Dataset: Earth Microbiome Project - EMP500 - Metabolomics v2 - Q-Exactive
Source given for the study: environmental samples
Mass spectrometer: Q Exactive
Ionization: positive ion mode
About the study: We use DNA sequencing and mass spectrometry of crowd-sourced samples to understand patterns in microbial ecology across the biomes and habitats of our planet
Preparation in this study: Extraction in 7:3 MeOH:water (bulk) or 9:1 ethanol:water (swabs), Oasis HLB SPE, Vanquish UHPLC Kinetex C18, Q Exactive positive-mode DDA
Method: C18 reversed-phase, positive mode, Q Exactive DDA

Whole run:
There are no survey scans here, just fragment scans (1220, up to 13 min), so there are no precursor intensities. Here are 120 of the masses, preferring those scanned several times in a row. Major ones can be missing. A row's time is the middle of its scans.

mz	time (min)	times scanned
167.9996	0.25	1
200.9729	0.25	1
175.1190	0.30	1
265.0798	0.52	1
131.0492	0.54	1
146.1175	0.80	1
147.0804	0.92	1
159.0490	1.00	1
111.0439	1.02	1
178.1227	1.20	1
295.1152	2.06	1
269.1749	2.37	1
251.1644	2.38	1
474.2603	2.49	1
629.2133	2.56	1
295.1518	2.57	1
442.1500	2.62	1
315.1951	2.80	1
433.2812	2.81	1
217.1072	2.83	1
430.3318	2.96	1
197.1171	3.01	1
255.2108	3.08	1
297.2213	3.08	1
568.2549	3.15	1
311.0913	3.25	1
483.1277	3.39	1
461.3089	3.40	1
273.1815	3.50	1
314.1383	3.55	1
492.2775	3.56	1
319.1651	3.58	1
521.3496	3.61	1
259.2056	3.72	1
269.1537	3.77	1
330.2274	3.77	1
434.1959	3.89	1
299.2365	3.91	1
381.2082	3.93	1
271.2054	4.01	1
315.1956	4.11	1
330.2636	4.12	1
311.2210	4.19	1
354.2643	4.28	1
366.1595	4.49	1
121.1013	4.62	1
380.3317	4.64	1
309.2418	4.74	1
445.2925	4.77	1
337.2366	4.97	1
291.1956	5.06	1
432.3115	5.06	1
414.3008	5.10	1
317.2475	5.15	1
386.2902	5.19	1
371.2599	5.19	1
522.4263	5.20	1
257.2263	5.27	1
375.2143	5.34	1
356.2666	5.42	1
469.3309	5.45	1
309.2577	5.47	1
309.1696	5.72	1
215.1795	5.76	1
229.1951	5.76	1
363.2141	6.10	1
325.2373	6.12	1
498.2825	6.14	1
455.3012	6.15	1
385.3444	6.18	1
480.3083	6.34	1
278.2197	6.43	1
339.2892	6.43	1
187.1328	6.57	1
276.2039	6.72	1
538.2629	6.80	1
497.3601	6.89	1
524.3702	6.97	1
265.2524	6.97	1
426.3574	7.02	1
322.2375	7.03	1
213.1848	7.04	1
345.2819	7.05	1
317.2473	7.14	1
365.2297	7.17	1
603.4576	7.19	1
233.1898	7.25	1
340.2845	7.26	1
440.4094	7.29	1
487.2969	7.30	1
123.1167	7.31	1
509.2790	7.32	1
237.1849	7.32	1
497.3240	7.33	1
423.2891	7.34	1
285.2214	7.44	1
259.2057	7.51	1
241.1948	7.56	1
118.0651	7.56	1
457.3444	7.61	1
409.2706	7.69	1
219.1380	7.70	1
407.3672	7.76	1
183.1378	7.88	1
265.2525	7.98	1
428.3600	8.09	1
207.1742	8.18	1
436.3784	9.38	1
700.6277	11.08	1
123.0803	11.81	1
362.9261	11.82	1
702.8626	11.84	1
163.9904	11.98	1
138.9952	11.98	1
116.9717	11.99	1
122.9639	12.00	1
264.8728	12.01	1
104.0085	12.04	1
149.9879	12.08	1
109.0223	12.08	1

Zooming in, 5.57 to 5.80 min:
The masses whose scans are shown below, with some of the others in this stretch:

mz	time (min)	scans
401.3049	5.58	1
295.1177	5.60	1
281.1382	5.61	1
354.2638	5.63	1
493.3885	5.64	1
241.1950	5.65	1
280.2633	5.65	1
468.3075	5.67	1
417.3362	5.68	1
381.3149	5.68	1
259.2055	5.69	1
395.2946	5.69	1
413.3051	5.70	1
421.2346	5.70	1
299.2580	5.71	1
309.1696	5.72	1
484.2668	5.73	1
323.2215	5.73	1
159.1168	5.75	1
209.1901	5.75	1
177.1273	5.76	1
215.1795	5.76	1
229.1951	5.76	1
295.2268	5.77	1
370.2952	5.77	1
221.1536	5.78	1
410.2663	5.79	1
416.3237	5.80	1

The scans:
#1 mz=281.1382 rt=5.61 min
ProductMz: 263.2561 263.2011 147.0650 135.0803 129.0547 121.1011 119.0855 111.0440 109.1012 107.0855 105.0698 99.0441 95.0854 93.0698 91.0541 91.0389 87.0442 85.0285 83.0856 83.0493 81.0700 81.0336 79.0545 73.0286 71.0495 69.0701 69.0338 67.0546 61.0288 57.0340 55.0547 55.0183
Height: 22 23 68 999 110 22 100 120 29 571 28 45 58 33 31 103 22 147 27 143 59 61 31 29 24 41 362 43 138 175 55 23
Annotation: Composition C15H21O5+; not identified further. (p = 1.00).
Candidates for C15H22O6 [M+H-H2O]+, with the chance of each:
Cc1ccc(C2OC(CO)C(O)C(C(O)CO)O2)cc1C, p=0.27
Cc1ccc(C2OCC(O)C(C(O)C(O)CO)O2)cc1C, p=0.09
Cc1ccc(C2OCC(O)C(C(O)C(O)CO)O2)c(C)c1, p=0.07
something else, p=0.57
Fragment ions:
147.0650 C6H11O4+
135.0803 C9H11O+
129.0547 C6H9O3+
119.0855 C9H11+
111.0440 C6H7O2+
107.0855 C8H11+
99.0441 C5H7O2+
95.0854 C7H11+
91.0389 C3H7O3+
85.0285 C4H5O2+
83.0493 C5H7O+
81.0700 C6H9+
81.0336 C5H5O+
69.0701 C5H9+
69.0338 C4H5O+
67.0546 C5H7+
61.0288 C2H5O2+
57.0340 C3H5O+
55.0547 C4H7+

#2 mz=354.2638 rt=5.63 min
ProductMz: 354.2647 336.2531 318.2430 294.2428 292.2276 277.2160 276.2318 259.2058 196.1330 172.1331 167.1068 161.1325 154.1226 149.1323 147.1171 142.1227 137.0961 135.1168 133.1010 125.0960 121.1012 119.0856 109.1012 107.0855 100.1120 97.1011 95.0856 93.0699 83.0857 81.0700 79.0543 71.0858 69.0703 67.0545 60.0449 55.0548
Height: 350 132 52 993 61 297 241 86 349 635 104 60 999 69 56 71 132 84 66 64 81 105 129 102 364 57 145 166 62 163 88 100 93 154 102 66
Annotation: Composition C20H36NO4+; not identified further. (p = 0.98).
Fragment ions:
354.2647 precursor
336.2531 C20H34NO3+ (H2O lost)
318.2430 C20H32NO2+ (2 H2O lost)
294.2428 C18H32NO2+ (C2H4O2 lost)
292.2276 C18H30NO2+ (C2H6O2 lost)
277.2160 C18H29O2+ (C2H7NO2 lost)
276.2318 C18H30NO+ (C2H6O3 lost)
259.2058 C18H27O+
196.1330 C11H18NO2+
172.1331 C9H18NO2+
167.1068 C10H15O2+
161.1325 C12H17+
154.1226 C9H16NO+
149.1323 C11H17+
142.1227 C8H16NO+
137.0961 C9H13O+
125.0960 C8H13O+
119.0856 C9H11+
109.1012 C8H13+
107.0855 C8H11+
100.1120 C6H14N+
97.1011 C7H13+
95.0856 C7H11+
93.0699 C7H9+
83.0857 C6H11+
81.0700 C6H9+
79.0543 C6H7+
71.0858 C5H11+
69.0703 C5H9+
67.0545 C5H7+
60.0449 C2H6NO+
55.0548 C4H7+

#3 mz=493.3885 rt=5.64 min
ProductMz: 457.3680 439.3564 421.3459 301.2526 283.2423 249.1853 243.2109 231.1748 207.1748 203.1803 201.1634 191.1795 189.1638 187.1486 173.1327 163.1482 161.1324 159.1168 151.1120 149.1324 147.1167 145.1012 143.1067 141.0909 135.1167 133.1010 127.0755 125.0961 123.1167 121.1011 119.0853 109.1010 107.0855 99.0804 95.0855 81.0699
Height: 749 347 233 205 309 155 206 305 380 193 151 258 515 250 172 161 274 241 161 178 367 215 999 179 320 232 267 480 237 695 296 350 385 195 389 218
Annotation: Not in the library, but it fragments like Panaxatriol (CC1(C)CCCC(C)(C2CCC3(C)C2C(O)CC2C4(C)CCC(O)C(C)(C)C4C(O)CC23C)O1) offset by +15.9949 = +O. Likely C30H52O5, observed as [M+H]+. The formula is firmer than the structure.
Fragment ions:
457.3680 C30H49O3+ (2 H2O lost)
439.3564 C30H47O2+ (3 H2O lost)
421.3459 C30H45O+
249.1853 C16H25O2+
231.1748 C16H23O+
207.1748 C14H23O+
203.1803 C15H23+
201.1634 C15H21+
191.1795 C14H23+
189.1638 C14H21+
187.1486 C14H19+
173.1327 C13H17+
163.1482 C12H19+
161.1324 C12H17+
159.1168 C12H15+
151.1120 C10H15O+
149.1324 C11H17+
145.1012 C11H13+
143.1067 C8H15O2+
125.0961 C8H13O+
123.1167 C9H15+
119.0853 C9H11+
109.1010 C8H13+
107.0855 C8H11+
99.0804 C6H11O+
95.0855 C7H11+
81.0699 C6H9+

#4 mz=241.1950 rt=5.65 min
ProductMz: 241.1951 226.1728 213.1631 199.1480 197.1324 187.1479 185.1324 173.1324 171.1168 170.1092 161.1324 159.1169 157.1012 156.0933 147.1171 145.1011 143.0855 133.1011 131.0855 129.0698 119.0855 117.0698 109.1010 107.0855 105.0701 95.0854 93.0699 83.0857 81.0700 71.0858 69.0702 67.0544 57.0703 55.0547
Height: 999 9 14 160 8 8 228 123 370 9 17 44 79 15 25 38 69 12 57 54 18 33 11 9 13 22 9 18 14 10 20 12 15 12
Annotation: Composition C18H25+; not identified further. (p = 0.99).
Fragment ions:
241.1951 precursor
199.1480 C15H19+ (C3H6 lost)
185.1324 C14H17+ (C4H8 lost)
173.1324 C13H17+ (C5H8 lost)
171.1168 C13H15+ (C5H10 lost)
161.1324 C12H17+ (C6H8 lost)
159.1169 C12H15+ (C6H10 lost)
157.1012 C12H13+ (C6H12 lost)
145.1011 C11H13+ (C7H12 lost)
143.0855 C11H11+ (C7H14 lost)
131.0855 C10H11+
129.0698 C10H9+
119.0855 C9H11+
117.0698 C9H9+
95.0854 C7H11+
83.0857 C6H11+
69.0702 C5H9+
57.0703 C4H9+

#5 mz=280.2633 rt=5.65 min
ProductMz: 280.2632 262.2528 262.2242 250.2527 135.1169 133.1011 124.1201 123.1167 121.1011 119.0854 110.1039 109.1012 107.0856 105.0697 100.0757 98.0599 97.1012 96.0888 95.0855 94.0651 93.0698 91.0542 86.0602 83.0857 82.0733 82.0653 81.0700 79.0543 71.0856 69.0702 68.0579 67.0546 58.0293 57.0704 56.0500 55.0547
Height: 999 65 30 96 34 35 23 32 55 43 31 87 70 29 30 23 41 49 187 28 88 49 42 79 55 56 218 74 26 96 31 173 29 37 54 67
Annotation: Composition C18H34NO+; not identified further. (p = 0.99).
Fragment ions:
280.2632 precursor
262.2528 C18H32N+ (H2O lost)
250.2527 C17H32N+ (CH2O lost)
123.1167 C9H15+
119.0854 C9H11+
109.1012 C8H13+
107.0856 C8H11+
105.0697 C8H9+
100.0757 C5H10NO+
98.0599 C5H8NO+
97.1012 C7H13+
95.0855 C7H11+
94.0651 C6H8N+
93.0698 C7H9+
91.0542 C7H7+
86.0602 C4H8NO+
83.0857 C6H11+
82.0653 C5H8N+
81.0700 C6H9+
79.0543 C6H7+
71.0856 C5H11+
69.0702 C5H9+
67.0546 C5H7+
58.0293 C2H4NO+
57.0704 C4H9+
56.0500 C3H6N+
55.0547 C4H7+

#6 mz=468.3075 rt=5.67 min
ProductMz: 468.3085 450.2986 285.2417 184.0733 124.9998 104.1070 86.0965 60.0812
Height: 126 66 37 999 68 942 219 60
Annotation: Lipid: LPC 14:0 (C22H46NO7P, [M+H]+).
Fragment ions:
468.3085 precursor
450.2986 C22H45NO6P+ (H2O lost)
184.0733 C5H15NO4P+
124.9998 C2H6O4P+
104.1070 C5H14NO+
86.0965 C5H12N+
60.0812 C3H10N+

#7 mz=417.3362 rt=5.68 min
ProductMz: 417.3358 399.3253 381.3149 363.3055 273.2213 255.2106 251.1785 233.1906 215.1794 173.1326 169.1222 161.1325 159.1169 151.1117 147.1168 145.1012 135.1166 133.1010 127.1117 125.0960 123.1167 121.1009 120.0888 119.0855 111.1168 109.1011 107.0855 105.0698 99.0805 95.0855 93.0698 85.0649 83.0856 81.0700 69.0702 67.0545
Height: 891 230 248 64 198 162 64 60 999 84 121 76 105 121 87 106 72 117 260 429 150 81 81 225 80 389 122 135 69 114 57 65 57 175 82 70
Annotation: Composition C27H45O3+; not identified further. (p = 1.00).
Candidates for C27H44O3 [M+H]+, with the chance of each:
Tigogenin, CC1CCC2(OC1)OC1CC3C4CCC5CC(O)CCC5(C)C4CCC3(C)C1C2C, p=0.11
CC1=C(CCC(C)CO)OC2CC3C4CCC5CC(O)CCC5(C)C4CCC3(C)C12, p=0.08
something else, p=0.81
Fragment ions:
417.3358 precursor
399.3253 C27H43O2+ (H2O lost)
381.3149 C27H41O+ (2 H2O lost)
363.3055 C27H39+ (3 H2O lost)
273.2213 C19H29O+
255.2106 C19H27+
233.1906 C16H25O+
215.1794 C16H23+
173.1326 C13H17+
169.1222 C10H17O2+
161.1325 C12H17+
159.1169 C12H15+
151.1117 C10H15O+
145.1012 C11H13+
127.1117 C8H15O+
125.0960 C8H13O+
123.1167 C9H15+
119.0855 C9H11+
111.1168 C8H15+
109.1011 C8H13+
107.0855 C8H11+
105.0698 C8H9+
99.0805 C6H11O+
95.0855 C7H11+
93.0698 C7H9+
85.0649 C5H9O+
83.0856 C6H11+
81.0700 C6H9+
69.0702 C5H9+
67.0545 C5H7+

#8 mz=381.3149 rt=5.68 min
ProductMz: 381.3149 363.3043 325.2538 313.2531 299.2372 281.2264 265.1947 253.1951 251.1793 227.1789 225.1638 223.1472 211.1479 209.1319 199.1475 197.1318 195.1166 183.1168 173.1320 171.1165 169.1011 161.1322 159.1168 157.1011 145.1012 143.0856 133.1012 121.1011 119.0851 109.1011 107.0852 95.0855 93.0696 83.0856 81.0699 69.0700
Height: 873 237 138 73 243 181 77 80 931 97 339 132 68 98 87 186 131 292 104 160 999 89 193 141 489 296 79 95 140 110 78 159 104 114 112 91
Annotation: Composition C27H41O+; not identified further. (p = 0.99).
Fragment ions:
381.3149 precursor
363.3043 C27H39+ (H2O lost)
313.2531 C22H33O+ (C5H8 lost)
299.2372 C21H31O+ (C6H10 lost)
281.2264 C21H29+
265.1947 C20H25+
253.1951 C19H25+
251.1793 C19H23+
227.1789 C17H23+
225.1638 C17H21+
223.1472 C17H19+
211.1479 C16H19+
209.1319 C16H17+
199.1475 C15H19+
197.1318 C15H17+
195.1166 C15H15+
183.1168 C14H15+
173.1320 C13H17+
171.1165 C13H15+
169.1011 C13H13+
161.1322 C12H17+
159.1168 C12H15+
157.1011 C12H13+
145.1012 C11H13+
143.0856 C11H11+
119.0851 C9H11+
109.1011 C8H13+
107.0852 C8H11+
95.0855 C7H11+
93.0696 C7H9+
83.0856 C6H11+
81.0699 C6H9+
69.0700 C5H9+

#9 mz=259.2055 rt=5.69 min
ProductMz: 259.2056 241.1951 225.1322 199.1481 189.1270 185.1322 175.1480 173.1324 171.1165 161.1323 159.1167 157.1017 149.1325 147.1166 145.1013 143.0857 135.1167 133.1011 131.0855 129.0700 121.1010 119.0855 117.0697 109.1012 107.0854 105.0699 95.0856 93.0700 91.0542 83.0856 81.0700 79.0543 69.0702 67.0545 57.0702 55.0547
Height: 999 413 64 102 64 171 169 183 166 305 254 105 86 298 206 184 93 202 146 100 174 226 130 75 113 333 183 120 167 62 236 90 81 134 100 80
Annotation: Composition C18H27O+; not identified further. (p = 1.00).
Fragment ions:
259.2056 precursor
241.1951 C18H25+ (H2O lost)
199.1481 C15H19+ (C3H8O lost)
189.1270 C13H17O+ (C5H10 lost)
185.1322 C14H17+ (C4H10O lost)
175.1480 C13H19+ (C5H8O lost)
173.1324 C13H17+ (C5H10O lost)
171.1165 C13H15+ (C5H12O lost)
161.1323 C12H17+ (C6H10O lost)
159.1167 C12H15+
157.1017 C12H13+
149.1325 C11H17+
145.1013 C11H13+
143.0857 C11H11+
131.0855 C10H11+
129.0700 C10H9+
119.0855 C9H11+
117.0697 C9H9+
109.1012 C8H13+
107.0854 C8H11+
105.0699 C8H9+
95.0856 C7H11+
93.0700 C7H9+
91.0542 C7H7+
83.0856 C6H11+
81.0700 C6H9+
79.0543 C6H7+
69.0702 C5H9+
67.0545 C5H7+
57.0702 C4H9+
55.0547 C4H7+

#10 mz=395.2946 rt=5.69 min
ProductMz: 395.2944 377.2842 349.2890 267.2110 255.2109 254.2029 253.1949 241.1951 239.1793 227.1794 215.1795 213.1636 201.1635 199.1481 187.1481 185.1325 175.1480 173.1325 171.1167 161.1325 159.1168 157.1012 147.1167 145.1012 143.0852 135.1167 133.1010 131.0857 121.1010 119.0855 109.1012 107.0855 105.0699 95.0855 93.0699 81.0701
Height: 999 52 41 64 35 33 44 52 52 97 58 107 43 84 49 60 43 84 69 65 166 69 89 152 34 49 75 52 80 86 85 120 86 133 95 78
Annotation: Composition C27H39O2+; not identified further. (p = 0.99).
Fragment ions:
395.2944 precursor
377.2842 C27H37O+ (H2O lost)
349.2890 C26H37+ (CH2O2 lost)
267.2110 C20H27+
255.2109 C19H27+
254.2029 C19H26+•
253.1949 C19H25+
241.1951 C18H25+
239.1793 C18H23+
227.1794 C17H23+
215.1795 C16H23+
213.1636 C16H21+
201.1635 C15H21+
199.1481 C15H19+
187.1481 C14H19+
185.1325 C14H17+
175.1480 C13H19+
173.1325 C13H17+
171.1167 C13H15+
161.1325 C12H17+
159.1168 C12H15+
157.1012 C12H13+
145.1012 C11H13+
143.0852 C11H11+
131.0857 C10H11+
119.0855 C9H11+
109.1012 C8H13+
107.0855 C8H11+
105.0699 C8H9+
95.0855 C7H11+
93.0699 C7H9+
81.0701 C6H9+

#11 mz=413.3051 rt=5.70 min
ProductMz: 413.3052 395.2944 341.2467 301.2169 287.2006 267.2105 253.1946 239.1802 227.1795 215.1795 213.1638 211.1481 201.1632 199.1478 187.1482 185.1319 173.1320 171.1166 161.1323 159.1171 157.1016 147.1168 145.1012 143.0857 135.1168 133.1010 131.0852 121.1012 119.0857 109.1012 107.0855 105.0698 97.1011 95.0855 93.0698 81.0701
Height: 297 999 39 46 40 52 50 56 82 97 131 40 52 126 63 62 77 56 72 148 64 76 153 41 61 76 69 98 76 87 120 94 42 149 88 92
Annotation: Composition C27H41O3+; not identified further. (p = 1.00).
Fragment ions:
413.3052 precursor
395.2944 C27H39O2+ (H2O lost)
301.2169 C20H29O2+
287.2006 C19H27O2+
267.2105 C20H27+
253.1946 C19H25+
239.1802 C18H23+
227.1795 C17H23+
215.1795 C16H23+
213.1638 C16H21+
211.1481 C16H19+
201.1632 C15H21+
199.1478 C15H19+
187.1482 C14H19+
185.1319 C14H17+
173.1320 C13H17+
171.1166 C13H15+
161.1323 C12H17+
159.1171 C12H15+
157.1016 C12H13+
145.1012 C11H13+
143.0857 C11H11+
131.0852 C10H11+
119.0857 C9H11+
109.1012 C8H13+
107.0855 C8H11+
105.0698 C8H9+
97.1011 C7H13+
95.0855 C7H11+
93.0698 C7H9+
81.0701 C6H9+

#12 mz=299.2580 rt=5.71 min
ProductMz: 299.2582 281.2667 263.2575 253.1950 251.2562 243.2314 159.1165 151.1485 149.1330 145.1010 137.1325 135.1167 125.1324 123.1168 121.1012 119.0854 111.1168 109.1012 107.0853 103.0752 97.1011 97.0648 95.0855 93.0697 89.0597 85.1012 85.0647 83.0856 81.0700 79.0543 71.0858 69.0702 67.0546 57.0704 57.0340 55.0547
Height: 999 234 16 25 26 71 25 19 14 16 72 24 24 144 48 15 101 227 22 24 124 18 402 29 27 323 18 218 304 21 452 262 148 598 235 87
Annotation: Composition C18H35O3+; not identified further. (p = 1.00).
Fragment ions:
299.2582 precursor
243.2314 C15H31O2+ (C3H4O lost)
159.1165 C12H15+
137.1325 C10H17+
123.1168 C9H15+
111.1168 C8H15+
109.1012 C8H13+
97.1011 C7H13+
95.0855 C7H11+
93.0697 C7H9+
85.1012 C6H13+
83.0856 C6H11+
81.0700 C6H9+
71.0858 C5H11+
69.0702 C5H9+
67.0546 C5H7+
57.0704 C4H9+
57.0340 C3H5O+
55.0547 C4H7+

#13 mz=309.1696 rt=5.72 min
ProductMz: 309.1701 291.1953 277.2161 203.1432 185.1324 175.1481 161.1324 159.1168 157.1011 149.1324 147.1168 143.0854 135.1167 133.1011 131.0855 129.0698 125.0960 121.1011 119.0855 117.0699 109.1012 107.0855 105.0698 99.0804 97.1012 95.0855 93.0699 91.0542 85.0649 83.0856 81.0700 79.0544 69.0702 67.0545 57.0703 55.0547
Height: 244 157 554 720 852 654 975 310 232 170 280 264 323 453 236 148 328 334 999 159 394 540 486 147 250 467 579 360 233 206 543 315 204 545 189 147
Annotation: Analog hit: 1,5,9-trihydroxy-5,7,7-trimethyl-4,5a,6,8,8a,9-hexahydro-1H-azuleno[5,6-c]furan-3-one | CC1(C)CC2C(O)C3=C(CC(C)(O)C2C1)C(=O)OC3O | [M+H]+ | delta +26.0157 | +C2H2. That gives C17H24O5 ([M+H]+). Treat the relationship as a lead only.
Fragment ions:
309.1701 precursor
203.1432 C14H19O+
185.1324 C14H17+
175.1481 C13H19+
161.1324 C12H17+
159.1168 C12H15+
157.1011 C12H13+
149.1324 C11H17+
131.0855 C10H11+
119.0855 C9H11+
117.0699 C9H9+
109.1012 C8H13+
107.0855 C8H11+
105.0698 C8H9+
97.1012 C7H13+
95.0855 C7H11+
93.0699 C7H9+
91.0542 C7H7+
85.0649 C5H9O+
83.0856 C6H11+
81.0700 C6H9+
79.0544 C6H7+
69.0702 C5H9+
67.0545 C5H7+
57.0703 C4H9+
55.0547 C4H7+

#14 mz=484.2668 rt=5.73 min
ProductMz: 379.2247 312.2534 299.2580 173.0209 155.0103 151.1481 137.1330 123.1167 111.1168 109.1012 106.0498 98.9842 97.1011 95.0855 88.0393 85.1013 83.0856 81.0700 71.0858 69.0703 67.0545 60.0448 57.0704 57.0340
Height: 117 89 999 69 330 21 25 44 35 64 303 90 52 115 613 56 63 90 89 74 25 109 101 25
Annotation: Tentatively the lipid LPS 15:0 (C21H42NO9P, [M+H]+). (p = 0.60).
Fragment ions:
379.2247 C18H36O6P+
312.2534 C18H34NO3+
299.2580 C18H35O3+
173.0209 C3H10O6P+
155.0103 C3H8O5P+
123.1167 C9H15+
109.1012 C8H13+
106.0498 C3H8NO3+
98.9842 H4O4P+
97.1011 C7H13+
95.0855 C7H11+
88.0393 C3H6NO2+
85.1013 C6H13+
83.0856 C6H11+
81.0700 C6H9+
71.0858 C5H11+
69.0703 C5H9+
60.0448 C2H6NO+
57.0704 C4H9+

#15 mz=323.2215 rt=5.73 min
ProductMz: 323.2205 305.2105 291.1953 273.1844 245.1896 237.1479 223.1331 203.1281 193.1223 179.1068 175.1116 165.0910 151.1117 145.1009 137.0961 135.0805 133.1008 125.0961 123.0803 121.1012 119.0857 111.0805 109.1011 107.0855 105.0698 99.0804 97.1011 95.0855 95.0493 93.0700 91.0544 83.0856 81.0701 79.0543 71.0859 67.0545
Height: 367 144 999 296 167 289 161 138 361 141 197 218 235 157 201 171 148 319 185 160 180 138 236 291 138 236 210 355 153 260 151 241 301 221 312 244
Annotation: Ion C19H31O4+, likely [M+H]+ of C19H30O4; structure open. (p = 0.92).
Fragment ions:
323.2205 precursor
305.2105 C19H29O3+ (H2O lost)
291.1953 C18H27O3+ (CH4O lost)
273.1844 C18H25O2+
245.1896 C17H25O+ (C2H6O3 lost)
237.1479 C14H21O3+ (C5H10O lost)
223.1331 C13H19O3+
203.1281 C10H19O4+
193.1223 C12H17O2+
179.1068 C11H15O2+
175.1116 C12H15O+
165.0910 C10H13O2+
151.1117 C10H15O+
145.1009 C11H13+
137.0961 C9H13O+
135.0805 C9H11O+
125.0961 C8H13O+
123.0803 C8H11O+
119.0857 C9H11+
111.0805 C7H11O+
109.1011 C8H13+
107.0855 C8H11+
105.0698 C8H9+
99.0804 C6H11O+
97.1011 C7H13+
95.0855 C7H11+
95.0493 C6H7O+
93.0700 C7H9+
91.0544 C7H7+
83.0856 C6H11+
81.0701 C6H9+
79.0543 C6H7+
71.0859 C5H11+
67.0545 C5H7+

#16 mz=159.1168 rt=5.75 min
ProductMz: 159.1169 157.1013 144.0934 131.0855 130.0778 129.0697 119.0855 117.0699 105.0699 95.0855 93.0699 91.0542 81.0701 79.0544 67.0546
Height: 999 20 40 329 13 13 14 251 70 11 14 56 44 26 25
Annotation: Composition C12H15+; not identified further. Possibly formed in the source. (p = 1.00).
Fragment ions:
159.1169 precursor
144.0934 C11H12+•
131.0855 C10H11+ (C2H4 lost)
119.0855 C9H11+ (C3H4 lost)
117.0699 C9H9+ (C3H6 lost)
105.0699 C8H9+ (C4H6 lost)
93.0699 C7H9+ (C5H6 lost)
91.0542 C7H7+ (C5H8 lost)
81.0701 C6H9+ (C6H6 lost)
79.0544 C6H7+ (C6H8 lost)
67.0546 C5H7+ (C7H8 lost)

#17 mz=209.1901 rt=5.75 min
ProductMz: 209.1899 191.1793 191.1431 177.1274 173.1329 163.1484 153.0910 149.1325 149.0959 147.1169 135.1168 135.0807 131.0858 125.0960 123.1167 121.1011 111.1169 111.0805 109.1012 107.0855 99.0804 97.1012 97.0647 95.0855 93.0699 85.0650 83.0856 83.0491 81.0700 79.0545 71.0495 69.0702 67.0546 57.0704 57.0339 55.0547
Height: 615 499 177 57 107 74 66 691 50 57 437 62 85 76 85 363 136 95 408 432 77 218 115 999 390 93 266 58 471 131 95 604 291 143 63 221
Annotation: Composition C14H25O+; not identified further. (p = 1.00).
Fragment ions:
209.1899 precursor
191.1793 C14H23+ (H2O lost)
163.1484 C12H19+ (C2H6O lost)
149.1325 C11H17+ (C3H8O lost)
125.0960 C8H13O+ (C6H12 lost)
123.1167 C9H15+ (C5H10O lost)
111.1169 C8H15+ (C6H10O lost)
111.0805 C7H11O+ (C7H14 lost)
109.1012 C8H13+
107.0855 C8H11+
99.0804 C6H11O+
97.1012 C7H13+
97.0647 C6H9O+
95.0855 C7H11+
93.0699 C7H9+
85.0650 C5H9O+
83.0856 C6H11+
83.0491 C5H7O+
81.0700 C6H9+
79.0545 C6H7+
71.0495 C4H7O+
69.0702 C5H9+
67.0546 C5H7+
57.0704 C4H9+
57.0339 C3H5O+
55.0547 C4H7+

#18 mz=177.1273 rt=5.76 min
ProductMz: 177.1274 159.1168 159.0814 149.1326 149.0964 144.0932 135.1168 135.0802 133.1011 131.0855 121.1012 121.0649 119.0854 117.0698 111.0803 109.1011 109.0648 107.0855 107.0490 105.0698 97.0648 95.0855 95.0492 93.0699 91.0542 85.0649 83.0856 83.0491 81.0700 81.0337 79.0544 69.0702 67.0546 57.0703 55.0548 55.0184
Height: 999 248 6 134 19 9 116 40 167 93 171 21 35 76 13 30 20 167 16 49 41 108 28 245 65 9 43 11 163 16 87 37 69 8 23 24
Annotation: Composition C12H17O+; not identified further. Possibly formed in the source. (p = 1.00).
Fragment ions:
177.1274 precursor
159.1168 C12H15+ (H2O lost)
149.1326 C11H17+ (CO lost)
149.0964 C10H13O+ (C2H4 lost)
135.0802 C9H11O+ (C3H6 lost)
131.0855 C10H11+ (C2H6O lost)
121.0649 C8H9O+ (C4H8 lost)
119.0854 C9H11+ (C3H6O lost)
117.0698 C9H9+ (C3H8O lost)
111.0803 C7H11O+ (C5H6 lost)
109.1011 C8H13+ (C4H4O lost)
109.0648 C7H9O+ (C5H8 lost)
107.0855 C8H11+ (C4H6O lost)
107.0490 C7H7O+ (C5H10 lost)
105.0698 C8H9+ (C4H8O lost)
97.0648 C6H9O+ (C6H8 lost)
95.0855 C7H11+ (C5H6O lost)
95.0492 C6H7O+ (C6H10 lost)
93.0699 C7H9+ (C5H8O lost)
91.0542 C7H7+ (C5H10O lost)
83.0856 C6H11+ (C6H6O lost)
83.0491 C5H7O+ (C7H10 lost)
81.0700 C6H9+ (C6H8O lost)
81.0337 C5H5O+ (C7H12 lost)
79.0544 C6H7+ (C6H10O lost)
69.0702 C5H9+
67.0546 C5H7+
55.0548 C4H7+
55.0184 C3H3O+

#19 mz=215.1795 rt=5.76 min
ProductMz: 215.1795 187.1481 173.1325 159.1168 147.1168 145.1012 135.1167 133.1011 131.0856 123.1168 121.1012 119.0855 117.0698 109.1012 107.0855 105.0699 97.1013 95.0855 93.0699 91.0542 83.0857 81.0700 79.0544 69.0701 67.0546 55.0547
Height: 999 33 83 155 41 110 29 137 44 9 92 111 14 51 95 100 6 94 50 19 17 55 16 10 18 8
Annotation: Composition C16H23+; not identified further. (p = 1.00).
Fragment ions:
215.1795 precursor
187.1481 C14H19+ (C2H4 lost)
173.1325 C13H17+ (C3H6 lost)
159.1168 C12H15+ (C4H8 lost)
145.1012 C11H13+ (C5H10 lost)
131.0856 C10H11+ (C6H12 lost)
123.1168 C9H15+ (C7H8 lost)
119.0855 C9H11+ (C7H12 lost)
117.0698 C9H9+ (C7H14 lost)
109.1012 C8H13+
107.0855 C8H11+
105.0699 C8H9+
95.0855 C7H11+
93.0699 C7H9+
91.0542 C7H7+
83.0857 C6H11+
81.0700 C6H9+
79.0544 C6H7+
69.0701 C5H9+
67.0546 C5H7+
55.0547 C4H7+

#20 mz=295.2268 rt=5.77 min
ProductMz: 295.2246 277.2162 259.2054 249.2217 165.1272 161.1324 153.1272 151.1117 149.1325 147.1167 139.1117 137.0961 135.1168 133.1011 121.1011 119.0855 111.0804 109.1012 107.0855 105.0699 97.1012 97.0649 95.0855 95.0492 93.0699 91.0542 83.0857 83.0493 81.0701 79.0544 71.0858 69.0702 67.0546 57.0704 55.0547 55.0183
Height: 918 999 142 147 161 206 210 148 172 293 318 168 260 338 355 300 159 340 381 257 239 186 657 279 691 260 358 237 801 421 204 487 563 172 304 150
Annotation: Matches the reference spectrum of FA 18:3;O: C18H30O3, ion [M+H]+.
Fragment ions:
295.2246 precursor
277.2162 C18H29O2+ (H2O lost)
165.1272 C11H17O+
161.1324 C12H17+
153.1272 C10H17O+
151.1117 C10H15O+
149.1325 C11H17+
137.0961 C9H13O+
119.0855 C9H11+
109.1012 C8H13+
107.0855 C8H11+
105.0699 C8H9+
97.1012 C7H13+
97.0649 C6H9O+
95.0855 C7H11+
95.0492 C6H7O+
93.0699 C7H9+
91.0542 C7H7+
83.0857 C6H11+
83.0493 C5H7O+
81.0701 C6H9+
79.0544 C6H7+
71.0858 C5H11+
69.0702 C5H9+
67.0546 C5H7+
57.0704 C4H9+
55.0547 C4H7+

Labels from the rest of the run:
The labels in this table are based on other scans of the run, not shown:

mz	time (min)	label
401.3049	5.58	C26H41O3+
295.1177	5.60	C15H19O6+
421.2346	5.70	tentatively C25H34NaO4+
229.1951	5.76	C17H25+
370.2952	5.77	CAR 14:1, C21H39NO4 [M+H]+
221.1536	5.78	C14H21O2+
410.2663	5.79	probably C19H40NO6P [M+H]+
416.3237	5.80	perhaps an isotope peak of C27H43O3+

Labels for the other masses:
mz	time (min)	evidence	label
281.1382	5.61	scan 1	C15H21O5+
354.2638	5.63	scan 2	C20H36NO4+
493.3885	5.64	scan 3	probably C30H52O5 [M+H]+
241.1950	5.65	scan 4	C18H25+
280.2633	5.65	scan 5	C18H34NO+
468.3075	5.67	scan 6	LPC 14:0, C22H46NO7P [M+H]+
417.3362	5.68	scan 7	C27H45O3+
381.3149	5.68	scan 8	C27H41O+
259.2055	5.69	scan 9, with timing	probably [M+H-2H2O]+ of the molecule that gives 295.2268 (putatively FA 18:3;O)
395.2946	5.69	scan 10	C27H39O2+
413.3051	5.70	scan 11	C27H41O3+
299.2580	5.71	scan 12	C18H35O3+
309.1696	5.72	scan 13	probably C17H24O5 [M+H]+
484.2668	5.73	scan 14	tentatively LPS 15:0, C21H42NO9P [M+H]+
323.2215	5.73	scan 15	probably C19H30O4 [M+H]+
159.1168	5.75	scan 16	C12H15+
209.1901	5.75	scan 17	C14H25O+
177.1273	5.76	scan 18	C12H17O+
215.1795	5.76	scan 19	C16H23+
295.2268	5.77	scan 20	putatively FA 18:3;O, C18H30O3 [M+H]+

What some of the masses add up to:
- At 5.77 min, 2 masses probably come from one molecule, putatively FA 18:3;O (C18H30O3): 295.2268 [M+H]+ and 259.2055 [M+H-2H2O]+.